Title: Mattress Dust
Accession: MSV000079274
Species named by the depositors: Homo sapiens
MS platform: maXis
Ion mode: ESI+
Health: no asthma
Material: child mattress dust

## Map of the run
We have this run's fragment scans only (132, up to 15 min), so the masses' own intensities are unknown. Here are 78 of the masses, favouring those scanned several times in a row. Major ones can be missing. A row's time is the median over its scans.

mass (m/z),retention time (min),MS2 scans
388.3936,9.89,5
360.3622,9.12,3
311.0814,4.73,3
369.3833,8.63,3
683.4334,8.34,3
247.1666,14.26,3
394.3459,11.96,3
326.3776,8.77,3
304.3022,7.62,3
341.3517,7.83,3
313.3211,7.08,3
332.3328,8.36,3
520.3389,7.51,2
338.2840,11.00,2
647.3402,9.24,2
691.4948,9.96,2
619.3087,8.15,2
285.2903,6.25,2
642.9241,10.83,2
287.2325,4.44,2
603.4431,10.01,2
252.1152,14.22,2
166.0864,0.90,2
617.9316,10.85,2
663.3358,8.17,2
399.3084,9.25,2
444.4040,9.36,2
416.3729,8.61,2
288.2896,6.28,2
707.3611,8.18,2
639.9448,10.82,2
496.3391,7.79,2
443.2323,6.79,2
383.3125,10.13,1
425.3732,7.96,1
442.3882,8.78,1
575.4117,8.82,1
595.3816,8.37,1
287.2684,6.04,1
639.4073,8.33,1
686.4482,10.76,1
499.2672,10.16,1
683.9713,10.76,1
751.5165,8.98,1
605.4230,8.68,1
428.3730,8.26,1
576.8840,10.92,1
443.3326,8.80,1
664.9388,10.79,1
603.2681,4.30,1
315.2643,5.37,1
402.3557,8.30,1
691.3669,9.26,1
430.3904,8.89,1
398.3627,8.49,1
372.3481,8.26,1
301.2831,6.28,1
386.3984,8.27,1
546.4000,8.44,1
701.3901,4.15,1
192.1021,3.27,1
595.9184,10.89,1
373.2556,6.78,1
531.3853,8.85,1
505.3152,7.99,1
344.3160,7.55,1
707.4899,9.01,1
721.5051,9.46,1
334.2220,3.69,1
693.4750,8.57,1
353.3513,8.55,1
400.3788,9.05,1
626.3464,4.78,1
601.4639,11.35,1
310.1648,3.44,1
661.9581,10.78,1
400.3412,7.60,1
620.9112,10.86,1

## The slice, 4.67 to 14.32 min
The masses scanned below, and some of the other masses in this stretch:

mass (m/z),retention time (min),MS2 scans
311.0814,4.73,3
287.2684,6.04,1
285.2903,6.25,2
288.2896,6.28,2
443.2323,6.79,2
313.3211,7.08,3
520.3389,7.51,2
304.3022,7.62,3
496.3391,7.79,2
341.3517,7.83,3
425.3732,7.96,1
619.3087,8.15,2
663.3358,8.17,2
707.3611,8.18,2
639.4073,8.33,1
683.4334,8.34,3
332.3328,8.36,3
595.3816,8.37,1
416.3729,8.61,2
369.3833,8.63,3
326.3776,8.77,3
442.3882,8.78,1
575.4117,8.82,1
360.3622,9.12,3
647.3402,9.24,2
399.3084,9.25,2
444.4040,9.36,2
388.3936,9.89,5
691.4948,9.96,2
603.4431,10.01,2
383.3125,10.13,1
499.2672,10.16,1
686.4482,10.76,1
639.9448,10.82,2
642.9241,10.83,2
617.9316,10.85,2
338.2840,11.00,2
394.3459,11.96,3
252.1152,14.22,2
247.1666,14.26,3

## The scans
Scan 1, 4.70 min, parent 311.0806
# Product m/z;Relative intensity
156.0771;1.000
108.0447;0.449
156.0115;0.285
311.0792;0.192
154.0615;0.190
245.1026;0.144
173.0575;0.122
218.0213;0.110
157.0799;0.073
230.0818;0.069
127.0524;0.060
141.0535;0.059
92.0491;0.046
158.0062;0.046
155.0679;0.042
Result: Likely Sulfadimethoxine, COc1cc(NS(=O)(=O)c2ccc(N)cc2)nc(OC)n1 (C12H14N4O4S, [M+H]+). Estimated probability 0.78. Likely class: Benzene and substituted derivatives.
Fragment ions: 92.0491 C6H6N+ (*c1ccc(N)cc1); 108.0447 C6H6NO+; 127.0524 C10H7+ loss of C2H8N4O4S; 141.0535 C7H9O3+ loss of C5H6N4OS; 154.0615 C6H8N3O2+ (*Nc1cc(OC)nc(OC)n1); 156.0115 C6H6NO2S+ (*S(=O)(=O)c1ccc(N)cc1); 156.0771 C6H10N3O2+ (*Nc1cc(OC)nc(OC)n1); 245.1026 C12H13N4O2+ loss of H2O2S; 311.0792 C12H15N4O4S+ (precursor)
Ranked candidates for C12H14N4O4S [M+H]+: Sulfadimethoxine, COc1cc(NS(=O)(=O)c2ccc(N)cc2)nc(OC)n1 (0.78); sulphamoprine, COc1cc(OC)nc(NS(=O)(=O)c2ccc(N)cc2)n1 (0.09); Sulfadoxine, COc1ncnc(NS(=O)(=O)c2ccc(N)cc2)c1OC (0.05); not listed (0.08)

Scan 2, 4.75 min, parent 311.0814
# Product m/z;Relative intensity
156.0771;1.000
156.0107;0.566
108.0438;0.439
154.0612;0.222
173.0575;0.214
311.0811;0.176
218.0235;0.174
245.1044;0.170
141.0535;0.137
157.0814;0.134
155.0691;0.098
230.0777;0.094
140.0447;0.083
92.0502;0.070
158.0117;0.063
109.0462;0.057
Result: Likely Sulfadimethoxine, COc1cc(NS(=O)(=O)c2ccc(N)cc2)nc(OC)n1 (C12H14N4O4S, [M+H]+). Estimated probability 0.78. Likely class: Benzene and substituted derivatives.
Fragment ions: 92.0502 C6H6N+ (*c1ccc(N)cc1); 108.0438 C6H6NO+; 140.0447 C5H6N3O2+ loss of C7H9NO2S; 141.0535 C7H9O3+ loss of C5H6N4OS; 154.0612 C6H8N3O2+ (*Nc1cc(OC)nc(OC)n1); 155.0691 C8H11O3+ loss of C4H4N4OS; 156.0107 C6H6NO2S+ (*S(=O)(=O)c1ccc(N)cc1); 156.0771 C6H10N3O2+ (*Nc1cc(OC)nc(OC)n1); 218.0235 C6H8N3O4S+ (*S(=O)(=O)Nc1cc(OC)nc(OC)n1); 245.1044 C12H13N4O2+ loss of H2O2S; 311.0811 C12H15N4O4S+ (precursor)
Ranked candidates for C12H14N4O4S [M+H]+: Sulfadimethoxine, COc1cc(NS(=O)(=O)c2ccc(N)cc2)nc(OC)n1 (0.78); sulphamoprine, COc1cc(OC)nc(NS(=O)(=O)c2ccc(N)cc2)n1 (0.09); Sulfadoxine, COc1ncnc(NS(=O)(=O)c2ccc(N)cc2)c1OC (0.05); not listed (0.08)

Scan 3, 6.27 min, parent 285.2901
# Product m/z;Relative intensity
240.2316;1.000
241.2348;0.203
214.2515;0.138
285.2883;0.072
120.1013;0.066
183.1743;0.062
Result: [M+H]+ of C17H36N2O; probably N-[3-(Dimethylamino)propyl]dodecanamide, CCCCCCCCCCCC(=O)NCCCN(C)C or a near isomer. Estimated probability 0.88. Likely class: Fatty Acyls.
Fragment ions: 183.1743 C12H23O+ loss of C5H14N2; 214.2515 C14H32N+ loss of C3H5NO; 240.2316 C15H30NO+ loss of C2H7N; 285.2883 C17H37N2O+ (precursor)

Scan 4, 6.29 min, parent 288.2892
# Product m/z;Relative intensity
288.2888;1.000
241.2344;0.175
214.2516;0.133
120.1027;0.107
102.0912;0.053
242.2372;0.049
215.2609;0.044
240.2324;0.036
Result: Composition C17H38NO2+; not identified further. Estimated probability 1.00.
Fragment ions: 102.0912 C5H12NO+ loss of C12H26O; 120.1027 C5H14NO2+ loss of C12H24; 214.2516 C14H32N+ loss of C3H6O2; 240.2324 C15H30NO+; 288.2888 C17H38NO2+ (precursor)

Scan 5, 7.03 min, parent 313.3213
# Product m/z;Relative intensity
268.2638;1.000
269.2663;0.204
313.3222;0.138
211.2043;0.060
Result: [M+H]+ of C19H40N2O; probably N-[3-(dimethylamino)propyl]tetradecanamide, CCCCCCCCCCCCCC(=O)NCCCN(C)C or a near isomer. Estimated probability 0.81. Likely class: Fatty Acyls.
Fragment ions: 211.2043 C14H27O+ loss of C5H14N2; 268.2638 C17H34NO+ loss of C2H7N; 313.3222 C19H41N2O+ (precursor)

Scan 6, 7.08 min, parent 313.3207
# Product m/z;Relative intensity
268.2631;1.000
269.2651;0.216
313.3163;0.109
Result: [M+H]+ of C19H40N2O; probably N-[3-(dimethylamino)propyl]tetradecanamide, CCCCCCCCCCCCCC(=O)NCCCN(C)C or a near isomer. Estimated probability 0.81. Likely class: Fatty Acyls.
Fragment ions: 268.2631 C17H34NO+ loss of C2H7N

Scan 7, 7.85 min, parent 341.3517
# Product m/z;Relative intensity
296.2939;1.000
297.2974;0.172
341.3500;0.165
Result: Tentative composition C21H45N2O+. Estimated probability 0.63.
Fragment ions: 296.2939 C19H38NO+ loss of C2H7N; 341.3500 C21H45N2O+ (precursor)
Ranked candidates for C21H44N2O [M+H]+: N-[3-(dimethylamino)propyl]hexadecanamide, CCCCCCCCCCCCCCCC(=O)NCCCN(C)C (0.22); N-[2-(dimethylamino)ethyl]heptadecanamide, CCCCCCCCCCCCCCCCC(=O)NCCN(C)C (0.07); not listed (0.71)

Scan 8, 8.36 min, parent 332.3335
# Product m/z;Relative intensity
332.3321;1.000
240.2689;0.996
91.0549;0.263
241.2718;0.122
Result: [M]+ of C23H42N; a weak lead is dodecyl-[(4-ethylphenyl)methyl]-dimethylazanium, CCCCCCCCCCCC[N+](C)(C)Cc1ccc(CC)cc1 or something close to it. A better scan would help confirm this. Estimated probability 0.53.
Fragment ions: 91.0549 C7H7+; 240.2689 C16H34N+ loss of C7H8; 332.3321 C23H42N+ (precursor)

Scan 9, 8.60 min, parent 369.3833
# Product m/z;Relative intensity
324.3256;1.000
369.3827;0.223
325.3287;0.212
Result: [M+H]+ of C23H48N2O; probably Stearamidopropyl dimethylamine, CCCCCCCCCCCCCCCCCC(=O)NCCCN(C)C or a near isomer. Estimated probability 0.80. Likely class: Fatty Acyls.
Fragment ions: 324.3256 C21H42NO+ loss of C2H7N; 369.3827 C23H49N2O+ (precursor)

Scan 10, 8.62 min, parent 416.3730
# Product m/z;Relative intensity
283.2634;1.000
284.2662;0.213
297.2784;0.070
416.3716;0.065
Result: Tentative composition C24H50NO4+. Estimated probability 0.71.
Fragment ions: 283.2634 C18H35O2+ loss of C6H15NO2; 297.2784 C19H37O2+ loss of C5H13NO2; 416.3716 C24H50NO4+ (precursor)

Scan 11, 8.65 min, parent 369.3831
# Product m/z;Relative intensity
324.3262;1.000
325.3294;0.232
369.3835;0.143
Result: [M+H]+ of C23H48N2O; probably Stearamidopropyl dimethylamine, CCCCCCCCCCCCCCCCCC(=O)NCCCN(C)C or a near isomer. Estimated probability 0.80. Likely class: Fatty Acyls.
Fragment ions: 324.3262 C21H42NO+ loss of C2H7N; 369.3835 C23H49N2O+ (precursor)

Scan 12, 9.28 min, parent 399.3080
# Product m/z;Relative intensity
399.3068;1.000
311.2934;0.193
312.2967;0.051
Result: [M+Na]+ of C21H44O5; a weak lead is 2-[2-[2-(2-tridecan-7-yloxyethoxy)ethoxy]ethoxy]ethanol, CCCCCCC(CCCCCC)OCCOCCOCCOCCO or something close to it. Estimated probability 0.52. Likely class: Organooxygen compounds. Another ion of the same compound would help confirm this.
Fragment ions: 311.2934 C20H39O2+; 399.3068 C21H44NaO5+ (precursor)

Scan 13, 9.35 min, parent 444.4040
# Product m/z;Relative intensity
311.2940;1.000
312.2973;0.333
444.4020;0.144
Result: Tentative composition C26H54NO4+. Estimated probability 0.68.
Fragment ions: 311.2940 C20H39O2+ loss of C6H15NO2; 444.4020 C26H54NO4+ (precursor)
Ranked candidates for C26H54NO4 [M]+: CCCCCCCCCCCCCCCCCC(=O)OCC[N+](C)(C)CCOCCO (in silico) (0.11); not listed (0.89)

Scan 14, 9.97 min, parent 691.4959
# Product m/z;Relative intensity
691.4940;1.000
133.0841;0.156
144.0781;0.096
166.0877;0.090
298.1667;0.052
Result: Ion C35H72NaO11+, likely [M+Na]+ of C35H72O11; structure open. Another ion of the same compound would help confirm this. Estimated probability 0.77.
Fragment ions: 133.0841 C6H13O3+; 691.4940 C35H72NaO11+ (precursor)

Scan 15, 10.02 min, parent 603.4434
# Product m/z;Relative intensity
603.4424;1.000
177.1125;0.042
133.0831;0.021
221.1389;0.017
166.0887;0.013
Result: Ion C31H64NaO9+, likely [M+Na]+ of C31H64O9; structure open. A better scan would help confirm this. Estimated probability 0.77.
Ranked candidates for C31H64O9 [M+Na]+: CCCCCCCCCCCCCOCCOCCOCCOCCOCCOCCOCCOCCOCC (0.12); CCCCCCCCCCCCCCCOCCOCCOCCOCCOCCOCCOCCOCCO (0.04); CCCCCCCCCCCCOCC(C)OCC(C)OCC(C)OCCOCCOCCOCCOCCO (0.03); not listed (0.81)

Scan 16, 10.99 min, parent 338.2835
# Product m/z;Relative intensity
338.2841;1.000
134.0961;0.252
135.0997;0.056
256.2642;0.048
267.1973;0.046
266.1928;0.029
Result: Likely CC(C)(C)CC(C)(C)c1ccc(Nc2ccc(C(C)(C)C)cc2)cc1 (C24H35N, [M+H]+). Estimated probability 0.74. Likely class: Benzene and substituted derivatives.
Fragment ions: 134.0961 C9H12N+; 266.1928 C19H24N+ (*C(C)(C)c1ccc(Nc2ccc(C(C)(C)C)cc2)cc1); 338.2841 C24H36N+ (precursor)
Ranked candidates for C24H35N [M+H]+: CC(C)(C)CC(C)(C)c1ccc(Nc2ccc(C(C)(C)C)cc2)cc1 (0.74); not listed (0.26)

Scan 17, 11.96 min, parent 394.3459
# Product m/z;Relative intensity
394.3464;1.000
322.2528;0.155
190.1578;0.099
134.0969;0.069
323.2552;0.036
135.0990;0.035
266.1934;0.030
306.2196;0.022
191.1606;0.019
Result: Tentatively DODPA, CC(C)(C)CC(C)(C)c1ccc(Nc2ccc(C(C)(C)CC(C)(C)C)cc2)cc1 (C28H43N, [M+H]+). Estimated probability 0.56. Likely class: Benzene and substituted derivatives.
Fragment ions: 134.0969 C9H12N+; 190.1578 C13H20N+; 322.2528 C23H32N+ loss of C5H12; 394.3464 C28H44N+ (precursor)
Ranked candidates for C28H43N [M+H]+: DODPA, CC(C)(C)CC(C)(C)c1ccc(Nc2ccc(C(C)(C)CC(C)(C)C)cc2)cc1 (0.56); 3,5-ditert-butyl-N-(3,5-ditert-butylphenyl)aniline, CC(C)(C)c1cc(Nc2cc(C(C)(C)C)cc(C(C)(C)C)c2)cc(C(C)(C)C)c1 (0.06); CCCC(C)C(C)(C)c1ccc(Nc2ccc(C(C)(C)C(C)CCC)cc2)cc1 (0.04); not listed (0.34)

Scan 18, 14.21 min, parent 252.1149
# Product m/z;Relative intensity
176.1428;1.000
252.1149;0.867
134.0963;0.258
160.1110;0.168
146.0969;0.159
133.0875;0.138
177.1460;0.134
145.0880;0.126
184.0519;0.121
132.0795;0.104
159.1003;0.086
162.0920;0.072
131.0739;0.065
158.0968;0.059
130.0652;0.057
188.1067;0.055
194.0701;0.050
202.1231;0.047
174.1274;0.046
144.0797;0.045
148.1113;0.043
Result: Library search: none. Ranked ion formulas (unconfirmed): C14H19ClNO+ 0.40. Precursor loses C5H8 to 184.0519.

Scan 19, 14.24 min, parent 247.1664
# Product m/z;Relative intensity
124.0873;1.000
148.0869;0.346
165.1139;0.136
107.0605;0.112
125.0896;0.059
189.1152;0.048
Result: Tentative composition C12H19N6+. Estimated probability 0.74.
Fragment ions: 107.0605 C6H7N2+ loss of C6H12N4; 124.0873 C6H10N3+ loss of C6H9N3; 148.0869 C8H10N3+ loss of C4H9N3; 165.1139 C8H13N4+ loss of C4H6N2; 189.1152 C10H13N4+ loss of C2H6N2

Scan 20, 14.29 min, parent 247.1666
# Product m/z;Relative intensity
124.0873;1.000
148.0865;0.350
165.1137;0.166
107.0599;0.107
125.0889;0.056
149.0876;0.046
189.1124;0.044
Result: Tentative composition C12H19N6+. Estimated probability 0.74.
Fragment ions: 107.0599 C6H7N2+ loss of C6H12N4; 124.0873 C6H10N3+ loss of C6H9N3; 148.0865 C8H10N3+ loss of C4H9N3; 165.1137 C8H13N4+ loss of C4H6N2; 189.1124 C10H13N4+ loss of C2H6N2

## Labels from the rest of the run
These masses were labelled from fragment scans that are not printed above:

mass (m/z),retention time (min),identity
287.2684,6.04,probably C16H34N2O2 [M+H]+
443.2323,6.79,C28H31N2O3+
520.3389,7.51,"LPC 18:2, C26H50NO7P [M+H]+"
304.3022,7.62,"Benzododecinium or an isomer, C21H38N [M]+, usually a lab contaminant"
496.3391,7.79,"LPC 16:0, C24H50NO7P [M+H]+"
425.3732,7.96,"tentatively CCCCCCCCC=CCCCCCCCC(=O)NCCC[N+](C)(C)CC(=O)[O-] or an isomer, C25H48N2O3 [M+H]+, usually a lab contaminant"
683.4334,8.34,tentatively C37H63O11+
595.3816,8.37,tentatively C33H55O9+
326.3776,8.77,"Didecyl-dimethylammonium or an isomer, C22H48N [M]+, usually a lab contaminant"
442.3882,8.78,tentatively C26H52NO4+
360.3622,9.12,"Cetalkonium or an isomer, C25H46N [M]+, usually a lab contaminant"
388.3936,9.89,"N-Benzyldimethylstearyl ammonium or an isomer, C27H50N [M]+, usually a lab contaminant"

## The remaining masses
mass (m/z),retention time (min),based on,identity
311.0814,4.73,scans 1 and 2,"likely Sulfadimethoxine, C12H14N4O4S [M+H]+, often an added standard"
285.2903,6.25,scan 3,"likely N-[3-(Dimethylamino)propyl]dodecanamide or an isomer, C17H36N2O [M+H]+, usually a lab contaminant"
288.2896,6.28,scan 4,C17H38NO2+
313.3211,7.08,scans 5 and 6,"likely N-[3-(dimethylamino)propyl]tetradecanamide or an isomer, C19H40N2O [M+H]+, usually a lab contaminant"
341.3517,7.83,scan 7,tentatively C21H45N2O+
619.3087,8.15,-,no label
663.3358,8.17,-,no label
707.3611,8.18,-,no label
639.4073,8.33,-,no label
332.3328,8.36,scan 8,"tentatively dodecyl-[(4-ethylphenyl)methyl]-dimethylazanium or an isomer, C23H42N [M]+, usually a lab contaminant"
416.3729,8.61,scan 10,tentatively C24H50NO4+
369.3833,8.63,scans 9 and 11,"likely Stearamidopropyl dimethylamine or an isomer, C23H48N2O [M+H]+, usually a lab contaminant"
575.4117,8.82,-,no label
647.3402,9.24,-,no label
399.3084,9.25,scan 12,"tentatively 2-[2-[2-(2-tridecan-7-yloxyethoxy)ethoxy]ethoxy]ethanol or an isomer, C21H44O5 [M+Na]+, usually a lab contaminant"
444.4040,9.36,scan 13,tentatively C26H54NO4+
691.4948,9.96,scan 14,probably C35H72O11 [M+Na]+
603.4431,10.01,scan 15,probably C31H64O9 [M+Na]+
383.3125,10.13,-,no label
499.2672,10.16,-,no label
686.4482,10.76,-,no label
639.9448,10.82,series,"probably a PEG-type polymer or detergent, in a series 44.026 Da apart in neutral mass"
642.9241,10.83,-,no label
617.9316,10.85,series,"probably a PEG-type polymer or detergent, in a series 44.026 Da apart in neutral mass"
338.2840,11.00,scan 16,"likely CC(C)(C)CC(C)(C)c1ccc(Nc2ccc(C(C)(C)C)cc2)cc1, C24H35N [M+H]+, usually a lab contaminant"
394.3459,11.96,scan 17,"tentatively DODPA, C28H43N [M+H]+, usually a lab contaminant"
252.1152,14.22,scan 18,no label
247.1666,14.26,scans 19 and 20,tentatively C12H19N6+